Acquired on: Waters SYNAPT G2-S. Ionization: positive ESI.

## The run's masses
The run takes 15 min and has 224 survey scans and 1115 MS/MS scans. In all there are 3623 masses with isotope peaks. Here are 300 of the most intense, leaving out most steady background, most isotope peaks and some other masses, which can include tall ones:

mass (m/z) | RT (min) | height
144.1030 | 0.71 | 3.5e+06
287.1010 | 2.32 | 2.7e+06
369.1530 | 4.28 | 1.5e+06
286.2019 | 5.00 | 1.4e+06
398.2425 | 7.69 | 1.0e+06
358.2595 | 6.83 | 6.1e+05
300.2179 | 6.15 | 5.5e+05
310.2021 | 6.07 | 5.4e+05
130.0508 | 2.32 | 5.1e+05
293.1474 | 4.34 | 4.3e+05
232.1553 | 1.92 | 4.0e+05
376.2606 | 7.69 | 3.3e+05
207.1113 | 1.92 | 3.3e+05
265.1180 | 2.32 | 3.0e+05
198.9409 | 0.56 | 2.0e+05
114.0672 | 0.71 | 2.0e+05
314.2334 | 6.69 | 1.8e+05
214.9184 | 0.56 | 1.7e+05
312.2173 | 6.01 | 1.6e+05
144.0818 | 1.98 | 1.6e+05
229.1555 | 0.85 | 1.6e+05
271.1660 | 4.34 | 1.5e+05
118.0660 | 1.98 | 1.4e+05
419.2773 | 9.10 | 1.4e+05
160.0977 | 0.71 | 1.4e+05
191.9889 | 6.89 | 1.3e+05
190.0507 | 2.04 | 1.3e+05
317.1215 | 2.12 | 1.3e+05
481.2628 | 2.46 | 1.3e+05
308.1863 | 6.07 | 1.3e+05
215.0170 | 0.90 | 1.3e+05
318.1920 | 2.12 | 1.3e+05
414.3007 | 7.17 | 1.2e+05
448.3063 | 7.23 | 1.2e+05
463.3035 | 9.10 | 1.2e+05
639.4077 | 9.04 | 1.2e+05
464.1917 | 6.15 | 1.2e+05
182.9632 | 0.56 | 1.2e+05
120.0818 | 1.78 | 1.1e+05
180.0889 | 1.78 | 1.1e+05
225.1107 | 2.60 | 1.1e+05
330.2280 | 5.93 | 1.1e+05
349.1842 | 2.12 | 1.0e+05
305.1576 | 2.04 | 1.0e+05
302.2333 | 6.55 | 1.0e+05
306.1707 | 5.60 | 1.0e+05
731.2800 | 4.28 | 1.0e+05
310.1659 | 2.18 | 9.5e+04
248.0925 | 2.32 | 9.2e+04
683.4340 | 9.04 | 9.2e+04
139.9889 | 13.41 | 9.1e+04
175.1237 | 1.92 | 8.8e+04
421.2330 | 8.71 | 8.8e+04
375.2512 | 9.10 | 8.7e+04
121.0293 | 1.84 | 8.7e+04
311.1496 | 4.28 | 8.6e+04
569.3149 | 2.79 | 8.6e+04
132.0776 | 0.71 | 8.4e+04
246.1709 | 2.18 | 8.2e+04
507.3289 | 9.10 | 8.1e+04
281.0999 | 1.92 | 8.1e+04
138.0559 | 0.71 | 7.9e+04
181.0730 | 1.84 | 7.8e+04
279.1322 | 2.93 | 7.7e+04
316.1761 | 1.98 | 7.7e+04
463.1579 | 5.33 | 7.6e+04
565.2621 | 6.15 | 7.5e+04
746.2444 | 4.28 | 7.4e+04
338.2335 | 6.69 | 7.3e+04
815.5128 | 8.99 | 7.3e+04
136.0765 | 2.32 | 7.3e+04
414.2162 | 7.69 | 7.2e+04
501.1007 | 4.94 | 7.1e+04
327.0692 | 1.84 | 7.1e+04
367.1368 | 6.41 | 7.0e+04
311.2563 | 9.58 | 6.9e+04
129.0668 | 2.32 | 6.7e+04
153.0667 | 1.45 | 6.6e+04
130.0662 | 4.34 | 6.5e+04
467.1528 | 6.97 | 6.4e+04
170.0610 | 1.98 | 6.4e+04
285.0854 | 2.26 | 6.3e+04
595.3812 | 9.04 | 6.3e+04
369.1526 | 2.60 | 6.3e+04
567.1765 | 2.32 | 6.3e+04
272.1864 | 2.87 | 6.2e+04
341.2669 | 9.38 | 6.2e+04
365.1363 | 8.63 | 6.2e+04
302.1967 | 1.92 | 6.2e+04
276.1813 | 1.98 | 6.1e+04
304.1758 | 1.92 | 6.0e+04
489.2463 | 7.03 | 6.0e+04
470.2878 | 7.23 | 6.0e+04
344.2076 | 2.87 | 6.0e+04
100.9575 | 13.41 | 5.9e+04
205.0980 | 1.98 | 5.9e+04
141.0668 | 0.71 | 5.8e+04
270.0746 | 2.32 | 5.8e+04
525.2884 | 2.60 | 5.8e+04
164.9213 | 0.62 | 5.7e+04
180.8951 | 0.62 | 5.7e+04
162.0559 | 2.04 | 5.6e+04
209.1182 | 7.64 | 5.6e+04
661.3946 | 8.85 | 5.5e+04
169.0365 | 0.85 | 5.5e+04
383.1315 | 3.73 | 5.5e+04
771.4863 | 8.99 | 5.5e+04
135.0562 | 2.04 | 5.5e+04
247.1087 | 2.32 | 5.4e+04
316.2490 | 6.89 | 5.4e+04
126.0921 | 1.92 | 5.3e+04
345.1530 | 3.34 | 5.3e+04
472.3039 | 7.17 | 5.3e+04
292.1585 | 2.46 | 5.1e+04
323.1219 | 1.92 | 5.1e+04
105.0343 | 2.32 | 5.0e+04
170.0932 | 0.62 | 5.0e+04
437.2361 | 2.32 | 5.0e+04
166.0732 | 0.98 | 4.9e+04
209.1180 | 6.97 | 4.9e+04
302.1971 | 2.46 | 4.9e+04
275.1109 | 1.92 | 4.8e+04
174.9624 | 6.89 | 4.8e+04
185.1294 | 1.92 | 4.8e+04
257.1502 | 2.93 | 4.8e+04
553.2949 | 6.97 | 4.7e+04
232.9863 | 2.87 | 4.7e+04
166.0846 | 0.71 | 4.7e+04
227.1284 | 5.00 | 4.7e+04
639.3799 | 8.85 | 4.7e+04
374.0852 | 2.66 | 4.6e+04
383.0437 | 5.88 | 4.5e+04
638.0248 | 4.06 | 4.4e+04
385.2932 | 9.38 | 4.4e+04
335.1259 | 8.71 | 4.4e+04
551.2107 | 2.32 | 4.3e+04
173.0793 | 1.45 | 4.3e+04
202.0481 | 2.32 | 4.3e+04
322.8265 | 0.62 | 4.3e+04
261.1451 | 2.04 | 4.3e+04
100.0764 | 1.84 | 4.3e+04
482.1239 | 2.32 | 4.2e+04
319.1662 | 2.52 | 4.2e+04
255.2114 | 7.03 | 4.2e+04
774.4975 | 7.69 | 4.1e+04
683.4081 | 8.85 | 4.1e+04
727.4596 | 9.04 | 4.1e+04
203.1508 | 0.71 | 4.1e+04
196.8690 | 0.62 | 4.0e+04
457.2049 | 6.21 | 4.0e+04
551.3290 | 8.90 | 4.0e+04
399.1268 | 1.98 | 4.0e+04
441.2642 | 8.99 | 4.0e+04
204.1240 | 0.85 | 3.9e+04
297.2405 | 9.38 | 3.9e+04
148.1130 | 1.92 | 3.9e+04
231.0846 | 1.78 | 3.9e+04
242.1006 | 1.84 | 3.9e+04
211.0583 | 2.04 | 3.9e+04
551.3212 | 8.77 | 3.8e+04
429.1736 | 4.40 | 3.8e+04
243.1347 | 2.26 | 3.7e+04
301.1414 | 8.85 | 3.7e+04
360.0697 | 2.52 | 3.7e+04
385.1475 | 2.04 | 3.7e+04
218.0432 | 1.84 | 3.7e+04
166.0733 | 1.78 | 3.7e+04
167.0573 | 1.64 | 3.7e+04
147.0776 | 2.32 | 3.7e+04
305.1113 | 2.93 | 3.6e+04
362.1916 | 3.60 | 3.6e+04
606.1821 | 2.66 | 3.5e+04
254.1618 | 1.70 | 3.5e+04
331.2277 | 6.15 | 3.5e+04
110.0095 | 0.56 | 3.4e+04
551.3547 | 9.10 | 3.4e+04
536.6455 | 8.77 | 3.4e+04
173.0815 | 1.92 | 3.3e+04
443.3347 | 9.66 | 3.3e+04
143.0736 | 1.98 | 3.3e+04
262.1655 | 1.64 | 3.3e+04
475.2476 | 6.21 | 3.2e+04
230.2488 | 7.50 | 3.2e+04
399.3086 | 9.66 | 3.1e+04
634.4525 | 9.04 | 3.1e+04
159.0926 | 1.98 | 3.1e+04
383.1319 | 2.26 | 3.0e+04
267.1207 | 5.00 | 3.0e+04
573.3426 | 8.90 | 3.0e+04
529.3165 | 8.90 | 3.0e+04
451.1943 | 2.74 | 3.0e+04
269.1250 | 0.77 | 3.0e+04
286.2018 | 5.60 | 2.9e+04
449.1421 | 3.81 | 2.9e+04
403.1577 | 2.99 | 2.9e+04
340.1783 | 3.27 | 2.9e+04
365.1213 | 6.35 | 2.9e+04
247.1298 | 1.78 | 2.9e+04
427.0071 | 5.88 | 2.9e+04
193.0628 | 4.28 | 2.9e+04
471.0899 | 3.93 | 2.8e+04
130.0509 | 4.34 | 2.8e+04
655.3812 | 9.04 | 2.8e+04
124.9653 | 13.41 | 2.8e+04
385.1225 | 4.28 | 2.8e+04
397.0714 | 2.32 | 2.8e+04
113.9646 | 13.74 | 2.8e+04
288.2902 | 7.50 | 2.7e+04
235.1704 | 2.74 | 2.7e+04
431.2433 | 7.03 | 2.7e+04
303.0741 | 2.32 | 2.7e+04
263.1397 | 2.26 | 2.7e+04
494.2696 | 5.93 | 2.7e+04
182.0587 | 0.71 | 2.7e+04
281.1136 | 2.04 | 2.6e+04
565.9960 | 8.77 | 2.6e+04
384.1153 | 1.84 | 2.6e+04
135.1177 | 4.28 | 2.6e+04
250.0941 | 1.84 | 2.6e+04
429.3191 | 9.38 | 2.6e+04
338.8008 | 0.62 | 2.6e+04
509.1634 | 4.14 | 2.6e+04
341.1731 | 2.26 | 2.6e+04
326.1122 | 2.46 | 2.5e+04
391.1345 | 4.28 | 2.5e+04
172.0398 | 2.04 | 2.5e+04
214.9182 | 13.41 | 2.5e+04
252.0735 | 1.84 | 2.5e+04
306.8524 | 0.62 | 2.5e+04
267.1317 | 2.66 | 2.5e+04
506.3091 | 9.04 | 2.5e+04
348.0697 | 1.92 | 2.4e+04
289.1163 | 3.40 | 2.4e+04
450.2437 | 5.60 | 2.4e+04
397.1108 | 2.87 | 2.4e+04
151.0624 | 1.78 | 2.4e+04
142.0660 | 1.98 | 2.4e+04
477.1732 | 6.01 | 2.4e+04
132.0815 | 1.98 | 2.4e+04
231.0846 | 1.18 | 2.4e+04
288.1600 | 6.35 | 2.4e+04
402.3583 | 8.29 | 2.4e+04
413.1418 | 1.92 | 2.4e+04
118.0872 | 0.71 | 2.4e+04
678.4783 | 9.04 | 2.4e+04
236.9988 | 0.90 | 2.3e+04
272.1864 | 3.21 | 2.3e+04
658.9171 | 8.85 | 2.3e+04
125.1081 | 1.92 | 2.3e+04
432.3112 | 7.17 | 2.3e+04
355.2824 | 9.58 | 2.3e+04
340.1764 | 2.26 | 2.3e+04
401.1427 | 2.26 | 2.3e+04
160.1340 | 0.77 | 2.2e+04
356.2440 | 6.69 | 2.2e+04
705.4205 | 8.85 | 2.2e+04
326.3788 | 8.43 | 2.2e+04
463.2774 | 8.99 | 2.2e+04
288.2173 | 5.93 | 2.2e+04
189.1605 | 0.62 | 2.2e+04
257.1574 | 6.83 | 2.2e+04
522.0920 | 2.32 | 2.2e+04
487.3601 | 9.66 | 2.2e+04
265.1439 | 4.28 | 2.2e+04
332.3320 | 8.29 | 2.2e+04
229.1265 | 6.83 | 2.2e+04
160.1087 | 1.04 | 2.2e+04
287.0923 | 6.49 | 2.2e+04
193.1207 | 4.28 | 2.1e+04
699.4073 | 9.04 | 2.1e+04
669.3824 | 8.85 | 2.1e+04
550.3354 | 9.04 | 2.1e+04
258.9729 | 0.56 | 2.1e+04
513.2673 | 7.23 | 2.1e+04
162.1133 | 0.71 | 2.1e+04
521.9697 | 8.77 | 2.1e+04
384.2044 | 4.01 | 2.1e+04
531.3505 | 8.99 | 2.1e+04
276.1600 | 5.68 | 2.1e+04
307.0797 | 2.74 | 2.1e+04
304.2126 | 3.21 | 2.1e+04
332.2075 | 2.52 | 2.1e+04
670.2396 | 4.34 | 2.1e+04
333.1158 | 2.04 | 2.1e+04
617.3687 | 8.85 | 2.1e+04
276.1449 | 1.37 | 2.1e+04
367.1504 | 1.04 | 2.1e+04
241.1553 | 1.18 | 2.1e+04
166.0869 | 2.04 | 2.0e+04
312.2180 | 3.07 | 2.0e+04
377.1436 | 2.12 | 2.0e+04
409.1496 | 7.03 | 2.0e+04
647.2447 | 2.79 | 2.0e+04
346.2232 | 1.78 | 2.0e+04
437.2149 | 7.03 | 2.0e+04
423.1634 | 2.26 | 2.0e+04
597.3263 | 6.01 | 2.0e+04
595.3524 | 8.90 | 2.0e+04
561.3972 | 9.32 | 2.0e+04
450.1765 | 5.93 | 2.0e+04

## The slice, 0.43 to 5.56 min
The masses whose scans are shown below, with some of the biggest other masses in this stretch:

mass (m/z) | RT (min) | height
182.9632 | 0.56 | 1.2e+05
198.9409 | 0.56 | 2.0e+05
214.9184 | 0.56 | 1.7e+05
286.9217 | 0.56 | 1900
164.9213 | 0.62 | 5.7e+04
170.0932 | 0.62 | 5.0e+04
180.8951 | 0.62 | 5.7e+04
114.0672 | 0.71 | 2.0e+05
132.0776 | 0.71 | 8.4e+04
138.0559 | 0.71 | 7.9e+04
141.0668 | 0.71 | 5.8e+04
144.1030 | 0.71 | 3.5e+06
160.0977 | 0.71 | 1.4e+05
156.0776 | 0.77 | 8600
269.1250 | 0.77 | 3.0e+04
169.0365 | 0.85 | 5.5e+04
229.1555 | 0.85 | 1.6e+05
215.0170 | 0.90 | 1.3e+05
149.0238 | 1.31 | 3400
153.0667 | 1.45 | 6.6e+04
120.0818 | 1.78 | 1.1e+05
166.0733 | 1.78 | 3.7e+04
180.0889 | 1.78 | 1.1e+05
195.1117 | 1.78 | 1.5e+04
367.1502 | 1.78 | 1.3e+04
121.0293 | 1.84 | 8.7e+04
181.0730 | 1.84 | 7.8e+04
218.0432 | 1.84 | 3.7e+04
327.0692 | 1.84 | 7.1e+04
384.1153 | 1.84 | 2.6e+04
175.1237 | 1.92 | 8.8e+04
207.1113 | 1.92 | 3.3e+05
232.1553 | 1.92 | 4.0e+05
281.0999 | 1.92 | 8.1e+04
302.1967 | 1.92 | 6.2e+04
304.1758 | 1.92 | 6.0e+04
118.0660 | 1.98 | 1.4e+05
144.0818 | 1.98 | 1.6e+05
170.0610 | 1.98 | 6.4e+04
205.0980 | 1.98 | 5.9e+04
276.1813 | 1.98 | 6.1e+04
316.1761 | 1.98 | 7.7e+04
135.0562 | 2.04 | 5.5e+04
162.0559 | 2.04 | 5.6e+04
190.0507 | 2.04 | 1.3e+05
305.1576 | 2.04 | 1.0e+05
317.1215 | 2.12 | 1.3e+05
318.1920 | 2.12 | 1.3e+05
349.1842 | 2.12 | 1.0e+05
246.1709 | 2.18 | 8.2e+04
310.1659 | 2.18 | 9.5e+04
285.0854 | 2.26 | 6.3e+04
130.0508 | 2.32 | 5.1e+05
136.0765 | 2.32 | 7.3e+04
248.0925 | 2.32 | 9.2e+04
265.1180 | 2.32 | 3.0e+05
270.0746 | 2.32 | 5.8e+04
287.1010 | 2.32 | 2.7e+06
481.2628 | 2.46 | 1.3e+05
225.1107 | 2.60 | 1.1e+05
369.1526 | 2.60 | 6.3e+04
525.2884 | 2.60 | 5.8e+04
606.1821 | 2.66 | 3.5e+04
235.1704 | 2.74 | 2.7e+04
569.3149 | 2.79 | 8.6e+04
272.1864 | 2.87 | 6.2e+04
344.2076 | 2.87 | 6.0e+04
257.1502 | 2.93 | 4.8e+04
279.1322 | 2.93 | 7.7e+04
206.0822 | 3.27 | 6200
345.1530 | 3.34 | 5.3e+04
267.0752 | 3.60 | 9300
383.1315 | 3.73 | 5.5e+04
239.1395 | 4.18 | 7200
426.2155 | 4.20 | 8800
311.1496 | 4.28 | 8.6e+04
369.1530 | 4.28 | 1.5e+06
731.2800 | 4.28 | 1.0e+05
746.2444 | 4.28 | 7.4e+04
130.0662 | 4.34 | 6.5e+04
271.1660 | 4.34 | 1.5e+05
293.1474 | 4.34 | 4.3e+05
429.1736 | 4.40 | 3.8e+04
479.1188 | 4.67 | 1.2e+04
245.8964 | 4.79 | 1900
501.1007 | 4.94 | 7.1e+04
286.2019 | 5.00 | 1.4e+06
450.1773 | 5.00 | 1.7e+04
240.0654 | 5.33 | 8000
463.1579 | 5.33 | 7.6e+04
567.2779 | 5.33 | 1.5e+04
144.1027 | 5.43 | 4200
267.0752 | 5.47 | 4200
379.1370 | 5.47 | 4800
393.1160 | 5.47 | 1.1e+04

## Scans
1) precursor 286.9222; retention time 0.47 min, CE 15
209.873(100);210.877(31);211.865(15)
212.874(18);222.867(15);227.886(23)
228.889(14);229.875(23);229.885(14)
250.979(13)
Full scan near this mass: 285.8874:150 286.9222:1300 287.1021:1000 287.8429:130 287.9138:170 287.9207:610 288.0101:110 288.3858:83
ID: No formula scored well. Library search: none. The spectrum may be mixed.

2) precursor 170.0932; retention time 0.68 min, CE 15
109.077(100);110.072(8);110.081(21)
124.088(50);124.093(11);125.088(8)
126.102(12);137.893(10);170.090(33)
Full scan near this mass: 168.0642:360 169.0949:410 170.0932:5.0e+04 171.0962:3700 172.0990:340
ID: Likely formula C7H11N3O2 ([M+H]+, ion C7H12N3O2+). Estimated probability 0.96.
Peak formulas, by exact mass: 109.077 C6H9N2+ loss of CH3NO2; 110.072 C5H8N3+ loss of C2H4O2; 124.088 C6H10N3+ loss of CH2O2; 126.102 C6H12N3+ loss of CO2
Chance of each structure for C7H11N3O2 [M+H]+: 1-Methyl-L-histidine, Cn1cnc(CC(N)C(=O)O)c1 25%; 3-methylhistidine, Cn1cncc1CC(N)C(=O)O 11%; none of these 64%

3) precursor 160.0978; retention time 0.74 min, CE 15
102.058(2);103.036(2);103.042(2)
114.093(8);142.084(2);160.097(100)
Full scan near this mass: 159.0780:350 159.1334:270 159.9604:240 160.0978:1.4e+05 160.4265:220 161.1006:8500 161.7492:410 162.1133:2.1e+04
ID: Likely formula C7H13NO3 ([M+H]+, ion C7H14NO3+). Estimated probability 0.77.
Peak formulas, by exact mass: 114.093 C6H12NO+ loss of CH2O2; 160.097 C7H14NO3+ precursor

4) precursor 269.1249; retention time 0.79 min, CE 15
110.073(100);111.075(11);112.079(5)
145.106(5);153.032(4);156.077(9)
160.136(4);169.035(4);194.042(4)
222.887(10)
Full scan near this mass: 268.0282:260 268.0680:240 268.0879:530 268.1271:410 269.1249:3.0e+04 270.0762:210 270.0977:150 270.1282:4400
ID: Tentatively N-Acetyl-L-carnosine, CC(=O)NCCC(=O)NC(Cc1cnc[nH]1)C(=O)O or a related isomer (C11H16N4O4, [M+H]+). Estimated probability 0.58.
Peak formulas, by exact mass: 156.077 C6H10N3O2+ loss of C5H7NO2; 169.035 C5H5N4O3+ loss of C6H12O
Chance of each structure for C11H16N4O4 [M+H]+: N-Acetyl-L-carnosine, CC(=O)NCCC(=O)NC(Cc1cnc[nH]1)C(=O)O 24%; Hydroxyprolyl-Histidine, O=C(O)C(Cc1cnc[nH]1)NC(=O)C1CC(O)CN1 4%; Histidylhydroxyproline, NC(Cc1c[nH]cn1)C(=O)N1CC(O)CC1C(=O)O 3%; none of these 69%

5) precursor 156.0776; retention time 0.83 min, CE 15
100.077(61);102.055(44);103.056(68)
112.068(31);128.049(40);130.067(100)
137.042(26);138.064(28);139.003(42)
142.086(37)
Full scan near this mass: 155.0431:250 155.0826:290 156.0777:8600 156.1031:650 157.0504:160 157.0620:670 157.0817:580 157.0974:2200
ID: Tentative composition C6H10N3O2+. May be an in-source fragment. Some main peaks are unassigned, so the spectrum may be mixed.

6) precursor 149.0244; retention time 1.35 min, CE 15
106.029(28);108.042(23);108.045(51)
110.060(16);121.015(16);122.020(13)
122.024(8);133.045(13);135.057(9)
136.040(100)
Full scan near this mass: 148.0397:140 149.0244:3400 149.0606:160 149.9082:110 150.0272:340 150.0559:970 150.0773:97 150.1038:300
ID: Tentative composition C8H5O3+. May be an in-source fragment. Some main peaks are unassigned, so the spectrum may be mixed.

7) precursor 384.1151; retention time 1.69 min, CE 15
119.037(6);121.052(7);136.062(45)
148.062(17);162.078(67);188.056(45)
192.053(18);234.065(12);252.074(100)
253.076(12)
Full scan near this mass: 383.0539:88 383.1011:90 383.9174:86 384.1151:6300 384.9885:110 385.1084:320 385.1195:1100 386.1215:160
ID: Tentative: S-N6-succinyladenosine (C14H17N5O8, [M+H]+), O=C(O)CC(Nc1ncnc2c1ncn2C1OC(CO)C(O)C1O)C(=O)O, or a close isomer.
Peak formulas, by exact mass: 121.052 C5H5N4+; 136.062 C5H6N5+; 162.078 C7H8N5+; 252.074 C9H10N5O4+ loss of C5H8O4

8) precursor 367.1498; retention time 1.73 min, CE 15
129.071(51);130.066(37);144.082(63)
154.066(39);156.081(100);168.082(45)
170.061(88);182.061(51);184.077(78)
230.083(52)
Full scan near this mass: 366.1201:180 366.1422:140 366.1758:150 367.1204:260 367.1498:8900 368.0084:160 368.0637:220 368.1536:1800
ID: Level 3: C17H22N2O7 | [M+H]+ | 1-beta-D-Glucopyranosyl-L-tryptophan or isomer | NC(Cc1cn(C2OC(CO)C(O)C(O)C2O)c2ccccc12)C(=O)O.
Peak formulas, by exact mass: 130.066 C9H8N+; 144.082 C10H10N+; 156.081 C11H10N+; 168.082 C12H10N+ loss of C5H13NO7; 170.061 C11H8NO+ loss of C6H15NO6; 182.061 C12H8NO+; 184.077 C12H10NO+ loss of C5H13NO6; 230.083 C13H12NO3+ loss of C4H11NO4

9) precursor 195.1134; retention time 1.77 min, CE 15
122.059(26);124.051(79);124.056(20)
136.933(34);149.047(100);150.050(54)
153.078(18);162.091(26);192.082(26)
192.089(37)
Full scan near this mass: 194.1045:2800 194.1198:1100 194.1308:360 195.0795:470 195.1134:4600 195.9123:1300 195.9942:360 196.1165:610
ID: No formula scored well. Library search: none.

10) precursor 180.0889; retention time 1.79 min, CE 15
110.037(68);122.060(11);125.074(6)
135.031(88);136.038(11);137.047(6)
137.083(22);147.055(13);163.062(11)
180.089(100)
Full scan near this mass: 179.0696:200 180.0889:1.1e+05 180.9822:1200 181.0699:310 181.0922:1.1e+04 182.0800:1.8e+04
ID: Likely formula C7H9N5O ([M+H]+, ion C7H10N5O+). Estimated probability 0.96.
Peak formulas, by exact mass: 135.031 C5H3N4O+ loss of C2H7N; 137.047 C5H5N4O+ loss of C2H5N; 137.083 C6H9N4+ loss of HNCO; 163.062 C7H7N4O+ loss of NH3; 180.089 C7H10N5O+ precursor
Chance of each structure for C7H9N5O [M+H]+: CN(C)c1nc2nc[nH]c2c(=O)[nH]1 32%; none of these 68%

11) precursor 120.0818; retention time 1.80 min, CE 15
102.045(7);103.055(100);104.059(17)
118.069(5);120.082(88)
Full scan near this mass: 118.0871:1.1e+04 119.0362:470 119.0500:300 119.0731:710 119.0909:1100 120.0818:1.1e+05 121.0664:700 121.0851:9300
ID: Ion formula C8H10N+; adduct and structure open. Estimated probability 1.00.
Peak formulas, by exact mass: 103.055 C8H7+ loss of NH3; 120.082 C8H10N+ precursor

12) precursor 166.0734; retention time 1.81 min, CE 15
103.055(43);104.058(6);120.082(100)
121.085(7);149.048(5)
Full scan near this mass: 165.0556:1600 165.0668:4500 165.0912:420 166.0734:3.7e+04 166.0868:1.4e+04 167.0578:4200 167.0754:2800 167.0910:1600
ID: Ion formula C6H8N5O+; adduct and structure open. A better scan would help confirm this. Some main peaks are unassigned, so the spectrum may be mixed.

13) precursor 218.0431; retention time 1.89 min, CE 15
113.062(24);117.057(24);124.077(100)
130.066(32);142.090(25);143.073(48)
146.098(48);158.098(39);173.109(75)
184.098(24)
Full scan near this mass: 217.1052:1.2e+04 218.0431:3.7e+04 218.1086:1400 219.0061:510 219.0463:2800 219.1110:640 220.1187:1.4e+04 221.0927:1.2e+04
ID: Appears at about the same time as scan 10, and the two masses fit one molecule, C7H9N5O, as [M+H]+ there and [M+K]+ here. Without that clue: No formula scored well. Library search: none.

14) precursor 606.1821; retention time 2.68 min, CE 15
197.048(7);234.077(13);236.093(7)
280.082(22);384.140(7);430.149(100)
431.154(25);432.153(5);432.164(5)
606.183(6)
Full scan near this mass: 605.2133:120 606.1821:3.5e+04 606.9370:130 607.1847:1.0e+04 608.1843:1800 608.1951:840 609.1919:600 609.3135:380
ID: Precursor loses C6H8O6 to 430.149. Ranked ion formulas (unconfirmed): C28H32NO14+, score 0.52. If C28H32NO14+: assigned product ions: 432.164 C22H26NO8+, 430.149 C22H24NO8+, 280.082 C13H14NO6+, 236.093 C12H14NO4+, 234.077 C12H12NO4+. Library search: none.

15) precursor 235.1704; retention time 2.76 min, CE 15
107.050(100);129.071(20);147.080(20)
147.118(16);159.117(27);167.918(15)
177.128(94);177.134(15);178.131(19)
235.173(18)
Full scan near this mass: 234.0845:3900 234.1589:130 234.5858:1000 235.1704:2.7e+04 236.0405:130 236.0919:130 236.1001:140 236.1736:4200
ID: Ion formula C15H23O2+; adduct and structure open. Estimated probability 0.94.
Peak formulas, by exact mass: 107.050 C7H7O+ loss of C8H16O; 129.071 C10H9+; 147.080 C10H11O+ loss of C5H12O; 147.118 C11H15+ loss of C4H8O2; 159.117 C12H15+ loss of C3H8O2; 177.128 C12H17O+ loss of C3H6O

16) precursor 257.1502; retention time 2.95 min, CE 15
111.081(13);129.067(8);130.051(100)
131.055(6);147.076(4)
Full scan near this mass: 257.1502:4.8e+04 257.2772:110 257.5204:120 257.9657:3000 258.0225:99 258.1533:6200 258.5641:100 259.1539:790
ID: Likely formula C12H20N2O4 ([M+H]+, ion C12H21N2O4+). Estimated probability 0.91.
Peak formulas, by exact mass: 111.081 C7H11O+ loss of C5H10N2O3; 129.067 C5H9N2O2+ loss of C7H12O2; 130.051 C5H8NO3+ loss of C7H13NO; 147.076 C5H11N2O3+ loss of C7H10O
Chance of each structure for C12H20N2O4 [M+H]+: C=CCCCCC(=O)NC(CCC(N)=O)C(=O)O (in silico) 8%; N(2)-[(2E)-3-methylhex-2-enoyl]-glutamine, CCCC(C)=CC(=O)NC(CCC(N)=O)C(=O)O 3%; none of these 89%

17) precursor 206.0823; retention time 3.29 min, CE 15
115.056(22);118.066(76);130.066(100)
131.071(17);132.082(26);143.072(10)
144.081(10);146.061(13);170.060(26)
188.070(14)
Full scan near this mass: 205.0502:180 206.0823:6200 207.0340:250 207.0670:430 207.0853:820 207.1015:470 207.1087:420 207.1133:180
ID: Indolelactic acid, C11H11NO3, [M+H]+, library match (level 2). SMILES O=C(O)C(O)Cc1c[nH]c2ccccc12.
Peak formulas, by exact mass: 118.066 C8H8N+ (piece *c1c[nH]c2ccccc12); 130.066 C9H8N+ indolylmethyl (quinolinium); 132.082 C9H10N+ (piece *Cc1c[nH]c2ccccc12); 144.081 C10H10N+ loss of CH2O3; 146.061 C9H8NO+ loss of C2H4O2; 170.060 C11H8NO+ loss of 2 H2O; 188.070 C11H10NO2+ loss of H2O

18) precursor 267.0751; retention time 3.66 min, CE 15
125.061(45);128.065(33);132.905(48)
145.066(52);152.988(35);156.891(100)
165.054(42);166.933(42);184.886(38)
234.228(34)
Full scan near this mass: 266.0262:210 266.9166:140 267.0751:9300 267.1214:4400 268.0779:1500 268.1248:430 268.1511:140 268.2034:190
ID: Tentative composition C13H12N2NaO3+. A better scan would help confirm this. Some main peaks are unassigned, so the spectrum may be mixed.

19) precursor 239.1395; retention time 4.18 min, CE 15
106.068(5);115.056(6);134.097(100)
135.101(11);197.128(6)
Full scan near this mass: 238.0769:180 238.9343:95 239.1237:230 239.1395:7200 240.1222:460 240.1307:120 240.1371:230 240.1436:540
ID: Likely formula C12H18N2O3 ([M+H]+, ion C12H19N2O3+). Estimated probability 0.93.
Peak formulas, by exact mass: 134.097 C9H12N+ loss of C3H7NO3; 197.128 C10H17N2O2+ loss of C2H2O
Chance of each structure for C12H18N2O3 [M+H]+: CC(=O)NC(CCCCn1cccc1)C(=O)O (in silico) 21%; none of these 79%

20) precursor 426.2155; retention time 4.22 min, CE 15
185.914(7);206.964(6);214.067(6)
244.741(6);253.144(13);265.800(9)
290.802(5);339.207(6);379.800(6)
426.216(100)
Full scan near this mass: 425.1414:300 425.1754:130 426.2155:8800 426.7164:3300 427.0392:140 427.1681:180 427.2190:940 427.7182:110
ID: No formula scored well. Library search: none.

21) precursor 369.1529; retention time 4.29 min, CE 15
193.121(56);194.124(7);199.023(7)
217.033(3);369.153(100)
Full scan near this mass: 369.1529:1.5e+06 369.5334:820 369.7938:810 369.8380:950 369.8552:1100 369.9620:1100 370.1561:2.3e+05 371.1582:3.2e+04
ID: Likely formula C16H26O8 ([M+Na]+, ion C16H26NaO8+). Estimated probability 0.95.
Peak formulas, by exact mass: 193.121 C10H18NaO2+ loss of C6H8O6; 369.153 C16H26NaO8+ precursor

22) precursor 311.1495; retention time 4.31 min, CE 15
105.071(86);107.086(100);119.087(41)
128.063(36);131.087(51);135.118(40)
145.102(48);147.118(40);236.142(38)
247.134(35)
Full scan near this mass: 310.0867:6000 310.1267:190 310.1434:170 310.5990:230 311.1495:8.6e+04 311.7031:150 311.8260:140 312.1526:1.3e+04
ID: Likely formula C16H22O6 ([M+H]+, ion C16H23O6+). Estimated probability 0.88.
Peak formulas, by exact mass: 105.071 C8H9+; 107.086 C8H11+; 119.087 C9H11+ loss of C7H12O6; 131.087 C10H11+ loss of C6H12O6; 135.118 C10H15+ loss of C6H8O6; 145.102 C11H13+ loss of C5H10O6; 147.118 C11H15+ loss of C5H8O6; 247.134 C15H19O3+ loss of CH2O2 + H2O

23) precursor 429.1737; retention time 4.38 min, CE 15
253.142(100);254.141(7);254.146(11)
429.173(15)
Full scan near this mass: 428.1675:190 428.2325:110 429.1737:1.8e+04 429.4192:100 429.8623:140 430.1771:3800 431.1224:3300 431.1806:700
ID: Ion formula C18H30NaO10+; adduct and structure open. Estimated probability 0.98.
Peak formulas, by exact mass: 253.142 C12H22NaO4+ loss of C6H8O6; 429.173 C18H30NaO10+ precursor

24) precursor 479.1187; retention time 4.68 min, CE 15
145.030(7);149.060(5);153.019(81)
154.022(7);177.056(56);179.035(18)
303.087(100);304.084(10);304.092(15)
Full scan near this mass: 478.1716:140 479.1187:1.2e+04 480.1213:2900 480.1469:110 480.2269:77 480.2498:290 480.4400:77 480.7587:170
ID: Ion formula C22H23O12+; adduct and structure open. Estimated probability 1.00. Class: Flavonoids.
Peak formulas, by exact mass: 149.060 C9H9O2+; 153.019 C7H5O4+; 177.056 C10H9O3+; 179.035 C9H7O4+; 303.087 C16H15O6+ loss of C6H8O6

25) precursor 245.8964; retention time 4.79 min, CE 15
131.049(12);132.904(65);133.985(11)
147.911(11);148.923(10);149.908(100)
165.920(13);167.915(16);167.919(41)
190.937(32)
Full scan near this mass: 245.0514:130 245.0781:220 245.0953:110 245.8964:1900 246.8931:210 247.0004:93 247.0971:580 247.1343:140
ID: Likely inorganic or metal-containing ion. Estimated probability 0.80.

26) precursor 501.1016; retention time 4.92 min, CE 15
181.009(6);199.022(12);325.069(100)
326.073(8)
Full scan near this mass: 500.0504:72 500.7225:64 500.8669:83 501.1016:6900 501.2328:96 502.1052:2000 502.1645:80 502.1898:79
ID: Likely formula C22H22O12 ([M+Na]+, ion C22H22NaO12+). Estimated probability 0.92.
Peak formulas, by exact mass: 325.069 C16H14NaO6+ loss of C6H8O6
Chance of each structure for C22H22O12 [M+Na]+: Hesperetin 3'-O-glucuronide, COc1ccc(C2CC(=O)c3c(O)cc(O)cc3O2)cc1OC1OC(C(=O)O)C(O)C(O)C1O 12%; Hesperetin 7-O-glucuronide, COc1ccc(C2CC(=O)c3c(O)cc(OC4OC(C(=O)O)C(O)C(O)C4O)cc3O2)cc1O 11%; none of these 77%

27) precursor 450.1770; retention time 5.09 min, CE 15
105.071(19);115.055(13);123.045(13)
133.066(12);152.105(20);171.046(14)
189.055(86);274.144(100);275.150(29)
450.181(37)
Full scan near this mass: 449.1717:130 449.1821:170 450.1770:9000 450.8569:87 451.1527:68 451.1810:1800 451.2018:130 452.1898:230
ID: Likely formula C22H27NO9 ([M+H]+, ion C22H28NO9+). Estimated probability 0.94.
Peak formulas, by exact mass: 115.055 C9H7+; 123.045 C7H7O2+; 133.066 C9H9O+; 189.055 C11H9O3+; 274.144 C16H20NO3+ loss of C6H8O6; 450.181 C22H28NO9+ precursor
Chance of each structure for C22H27NO9 [M+H]+: O=C(O)C1OC(Oc2cc(C=CC=CC(=O)N3CCCCC3)ccc2O)C(O)C(O)C1O 17%; O=C(O)C1OC(Oc2ccc(C=CC=CC(=O)N3CCCCC3)cc2O)C(O)C(O)C1O (in silico) 6%; none of these 77%

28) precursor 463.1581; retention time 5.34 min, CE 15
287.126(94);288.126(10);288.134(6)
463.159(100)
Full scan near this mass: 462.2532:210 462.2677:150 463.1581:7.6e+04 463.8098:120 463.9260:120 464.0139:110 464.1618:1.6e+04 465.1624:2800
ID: Likely formula C21H28O10 ([M+Na]+, ion C21H28NaO10+). Estimated probability 0.96.
Peak formulas, by exact mass: 287.126 C15H20NaO4+ loss of C6H8O6; 463.159 C21H28NaO10+ precursor
Chance of each structure for C21H28O10 [M+Na]+: gamma-CEHC glucuronide, Cc1c(OC2OC(C(=O)O)C(O)C(O)C2O)cc2c(c1C)OC(C)(CCC(=O)O)CC2 44%; none of these 56%

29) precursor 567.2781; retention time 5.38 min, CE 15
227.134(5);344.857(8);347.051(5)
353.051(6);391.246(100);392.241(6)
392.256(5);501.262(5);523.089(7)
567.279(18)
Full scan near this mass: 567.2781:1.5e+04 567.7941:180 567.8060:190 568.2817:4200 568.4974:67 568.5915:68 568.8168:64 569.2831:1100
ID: Likely formula C27H44O11 ([M+Na]+, ion C27H44NaO11+). A better scan would help confirm this. Estimated probability 0.84.
Peak formulas, by exact mass: 353.051 C13H14NaO10+; 391.246 C21H36NaO5+ loss of C6H8O6; 567.279 C27H44NaO11+ precursor

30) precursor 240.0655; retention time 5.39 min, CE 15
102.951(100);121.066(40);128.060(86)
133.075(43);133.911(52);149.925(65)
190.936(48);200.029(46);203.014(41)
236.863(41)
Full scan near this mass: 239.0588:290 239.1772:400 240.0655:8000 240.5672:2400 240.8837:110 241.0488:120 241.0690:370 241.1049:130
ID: By mass alone: 121.066 C8H9O+. No formula scored well. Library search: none.

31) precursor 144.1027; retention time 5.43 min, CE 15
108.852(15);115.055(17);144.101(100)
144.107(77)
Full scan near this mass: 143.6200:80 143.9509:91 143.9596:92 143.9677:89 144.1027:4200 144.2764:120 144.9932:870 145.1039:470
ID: Tentative composition C7H14NO2+. A better scan would help confirm this.

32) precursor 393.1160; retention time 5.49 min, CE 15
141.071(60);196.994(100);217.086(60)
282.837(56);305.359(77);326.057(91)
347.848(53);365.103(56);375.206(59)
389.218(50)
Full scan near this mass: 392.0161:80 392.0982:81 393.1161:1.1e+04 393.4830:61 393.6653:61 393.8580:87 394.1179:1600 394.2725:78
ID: Precursor loses C6H8O6 to 217.086. By mass alone: 141.071 C11H9+. No formula scored well. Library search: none.

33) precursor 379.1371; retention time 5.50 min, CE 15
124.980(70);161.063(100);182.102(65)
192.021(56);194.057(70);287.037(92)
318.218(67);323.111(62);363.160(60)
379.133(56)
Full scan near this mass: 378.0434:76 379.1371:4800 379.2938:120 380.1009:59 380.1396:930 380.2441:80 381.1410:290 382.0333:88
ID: No formula scored well. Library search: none.

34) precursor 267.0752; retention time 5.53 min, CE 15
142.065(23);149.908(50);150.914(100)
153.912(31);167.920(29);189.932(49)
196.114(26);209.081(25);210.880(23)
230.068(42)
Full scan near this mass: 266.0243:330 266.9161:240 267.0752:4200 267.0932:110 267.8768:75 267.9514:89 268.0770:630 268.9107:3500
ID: Tentative composition C13H12N2NaO3+. A better scan would help confirm this. Some main peaks are unassigned, so the spectrum may be mixed.

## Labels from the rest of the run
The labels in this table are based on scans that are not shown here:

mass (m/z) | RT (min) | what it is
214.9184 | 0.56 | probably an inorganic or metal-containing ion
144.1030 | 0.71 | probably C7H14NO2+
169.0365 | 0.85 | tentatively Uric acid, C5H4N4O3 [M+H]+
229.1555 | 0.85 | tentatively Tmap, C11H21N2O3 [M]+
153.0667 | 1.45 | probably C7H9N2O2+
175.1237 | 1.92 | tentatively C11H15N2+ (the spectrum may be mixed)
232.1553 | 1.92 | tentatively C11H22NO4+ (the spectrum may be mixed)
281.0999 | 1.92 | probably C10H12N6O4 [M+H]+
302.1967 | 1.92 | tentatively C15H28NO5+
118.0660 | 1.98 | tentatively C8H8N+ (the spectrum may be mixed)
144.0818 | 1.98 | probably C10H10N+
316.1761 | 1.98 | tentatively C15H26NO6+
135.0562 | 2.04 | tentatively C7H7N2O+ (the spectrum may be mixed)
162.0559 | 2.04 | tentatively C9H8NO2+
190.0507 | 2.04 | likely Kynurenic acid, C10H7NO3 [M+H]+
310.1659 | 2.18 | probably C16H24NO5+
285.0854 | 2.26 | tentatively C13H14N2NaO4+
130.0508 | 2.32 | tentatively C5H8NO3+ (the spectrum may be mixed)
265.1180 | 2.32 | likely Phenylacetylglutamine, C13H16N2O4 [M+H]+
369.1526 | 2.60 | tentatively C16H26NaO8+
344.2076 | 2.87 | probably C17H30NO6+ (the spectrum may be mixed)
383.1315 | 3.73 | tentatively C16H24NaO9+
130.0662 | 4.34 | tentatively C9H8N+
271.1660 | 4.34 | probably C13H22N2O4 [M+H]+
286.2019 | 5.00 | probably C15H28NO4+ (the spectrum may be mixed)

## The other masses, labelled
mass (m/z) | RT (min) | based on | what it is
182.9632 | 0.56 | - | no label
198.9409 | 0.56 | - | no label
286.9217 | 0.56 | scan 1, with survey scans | probably an isotope peak of 284.9255
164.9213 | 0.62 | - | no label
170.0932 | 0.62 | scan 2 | probably C7H11N3O2 [M+H]+
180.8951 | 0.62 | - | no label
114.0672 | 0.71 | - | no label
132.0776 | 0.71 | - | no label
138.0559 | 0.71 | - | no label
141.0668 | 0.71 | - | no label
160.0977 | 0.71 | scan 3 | probably C7H13NO3 [M+H]+
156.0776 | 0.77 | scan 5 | tentatively C6H10N3O2+ (the spectrum may be mixed)
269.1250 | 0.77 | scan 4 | tentatively N-Acetyl-L-carnosine or an isomer, C11H16N4O4 [M+H]+
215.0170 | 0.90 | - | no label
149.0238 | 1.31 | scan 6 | tentatively C8H5O3+ (the spectrum may be mixed)
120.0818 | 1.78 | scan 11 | C8H10N+
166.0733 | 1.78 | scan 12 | probably C6H8N5O+ (the spectrum may be mixed)
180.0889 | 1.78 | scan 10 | probably C7H9N5O [M+H]+
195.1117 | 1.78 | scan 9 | no label
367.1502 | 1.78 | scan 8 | tentatively 1-beta-D-Glucopyranosyl-L-tryptophan or an isomer, C17H22N2O7 [M+H]+
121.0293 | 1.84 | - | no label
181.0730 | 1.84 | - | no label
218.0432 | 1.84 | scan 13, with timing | probably [M+K]+ of the molecule that gives 180.0889 (C7H9N5O)
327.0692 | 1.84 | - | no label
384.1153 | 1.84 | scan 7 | tentatively S-N6-succinyladenosine or an isomer, C14H17N5O8 [M+H]+
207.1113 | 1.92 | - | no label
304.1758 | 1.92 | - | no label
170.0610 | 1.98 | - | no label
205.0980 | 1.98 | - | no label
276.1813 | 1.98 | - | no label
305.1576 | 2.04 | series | likely a PEG-type polymer or detergent, in a series 44.026 Da apart in neutral mass
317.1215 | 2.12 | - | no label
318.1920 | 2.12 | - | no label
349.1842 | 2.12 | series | likely a PEG-type polymer or detergent, in a series 44.026 Da apart in neutral mass
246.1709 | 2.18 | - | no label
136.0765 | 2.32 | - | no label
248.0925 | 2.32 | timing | probably [M+H-NH3]+ of the molecule that gives 265.1180 (likely Phenylacetylglutamine)
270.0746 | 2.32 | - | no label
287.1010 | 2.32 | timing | probably [M+Na]+ of the molecule that gives 265.1180 (likely Phenylacetylglutamine)
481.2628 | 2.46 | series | likely a PEG-type polymer or detergent, in a series 44.026 Da apart in neutral mass
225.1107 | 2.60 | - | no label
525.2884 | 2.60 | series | likely a PEG-type polymer or detergent, in a series 44.026 Da apart in neutral mass
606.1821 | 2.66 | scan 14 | no label
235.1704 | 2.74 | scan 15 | C15H23O2+
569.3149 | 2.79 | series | likely a PEG-type polymer or detergent, in a series 44.026 Da apart in neutral mass
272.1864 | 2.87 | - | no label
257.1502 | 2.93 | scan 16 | probably C12H20N2O4 [M+H]+
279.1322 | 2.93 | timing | probably [M+Na]+ of the molecule that gives 257.1502 (C12H20N2O4)
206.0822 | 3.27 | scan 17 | putatively Indolelactic acid, C11H11NO3 [M+H]+
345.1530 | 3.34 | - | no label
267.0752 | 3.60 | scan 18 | tentatively C13H12N2NaO3+ (the spectrum may be mixed)
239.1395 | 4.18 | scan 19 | probably C12H18N2O3 [M+H]+
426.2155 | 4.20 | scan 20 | no label
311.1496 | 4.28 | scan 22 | probably C16H22O6 [M+H]+
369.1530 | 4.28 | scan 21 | probably C16H26O8 [M+Na]+
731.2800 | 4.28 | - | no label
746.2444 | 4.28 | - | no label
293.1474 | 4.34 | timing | probably [M+Na]+ of the molecule that gives 271.1660 (C13H22N2O4)
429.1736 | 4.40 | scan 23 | C18H30NaO10+
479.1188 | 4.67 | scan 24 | C22H23O12+
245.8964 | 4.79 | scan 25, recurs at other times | probably an inorganic or metal-containing ion (perhaps background, or a peak's tail)
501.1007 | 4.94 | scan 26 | probably C22H22O12 [M+Na]+
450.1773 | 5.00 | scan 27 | probably C22H27NO9 [M+H]+
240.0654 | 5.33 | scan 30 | no label
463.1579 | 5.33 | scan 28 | probably C21H28O10 [M+Na]+
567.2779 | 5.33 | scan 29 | probably C27H44O11 [M+Na]+
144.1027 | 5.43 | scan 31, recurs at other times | tentatively C7H14NO2+ (perhaps background, or a peak's tail)
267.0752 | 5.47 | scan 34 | tentatively C13H12N2NaO3+ (the spectrum may be mixed)
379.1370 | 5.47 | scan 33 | no label
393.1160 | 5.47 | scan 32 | no label

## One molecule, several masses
- At 1.78 min, 2 masses probably come from one molecule, C7H9N5O: 180.0889 [M+H]+ and 218.0432 [M+K]+.
- At 2.32 min, 3 masses probably come from one molecule, likely Phenylacetylglutamine (C13H16N2O4): 265.1180 [M+H]+, 287.1010 [M+Na]+ and 248.0925 [M+H-NH3]+.
- At 2.93 min, 2 masses probably come from one molecule, C12H20N2O4: 257.1502 [M+H]+ and 279.1322 [M+Na]+.
- At 4.34 min, 2 masses probably come from one molecule, C13H22N2O4: 271.1660 [M+H]+ and 293.1474 [M+Na]+.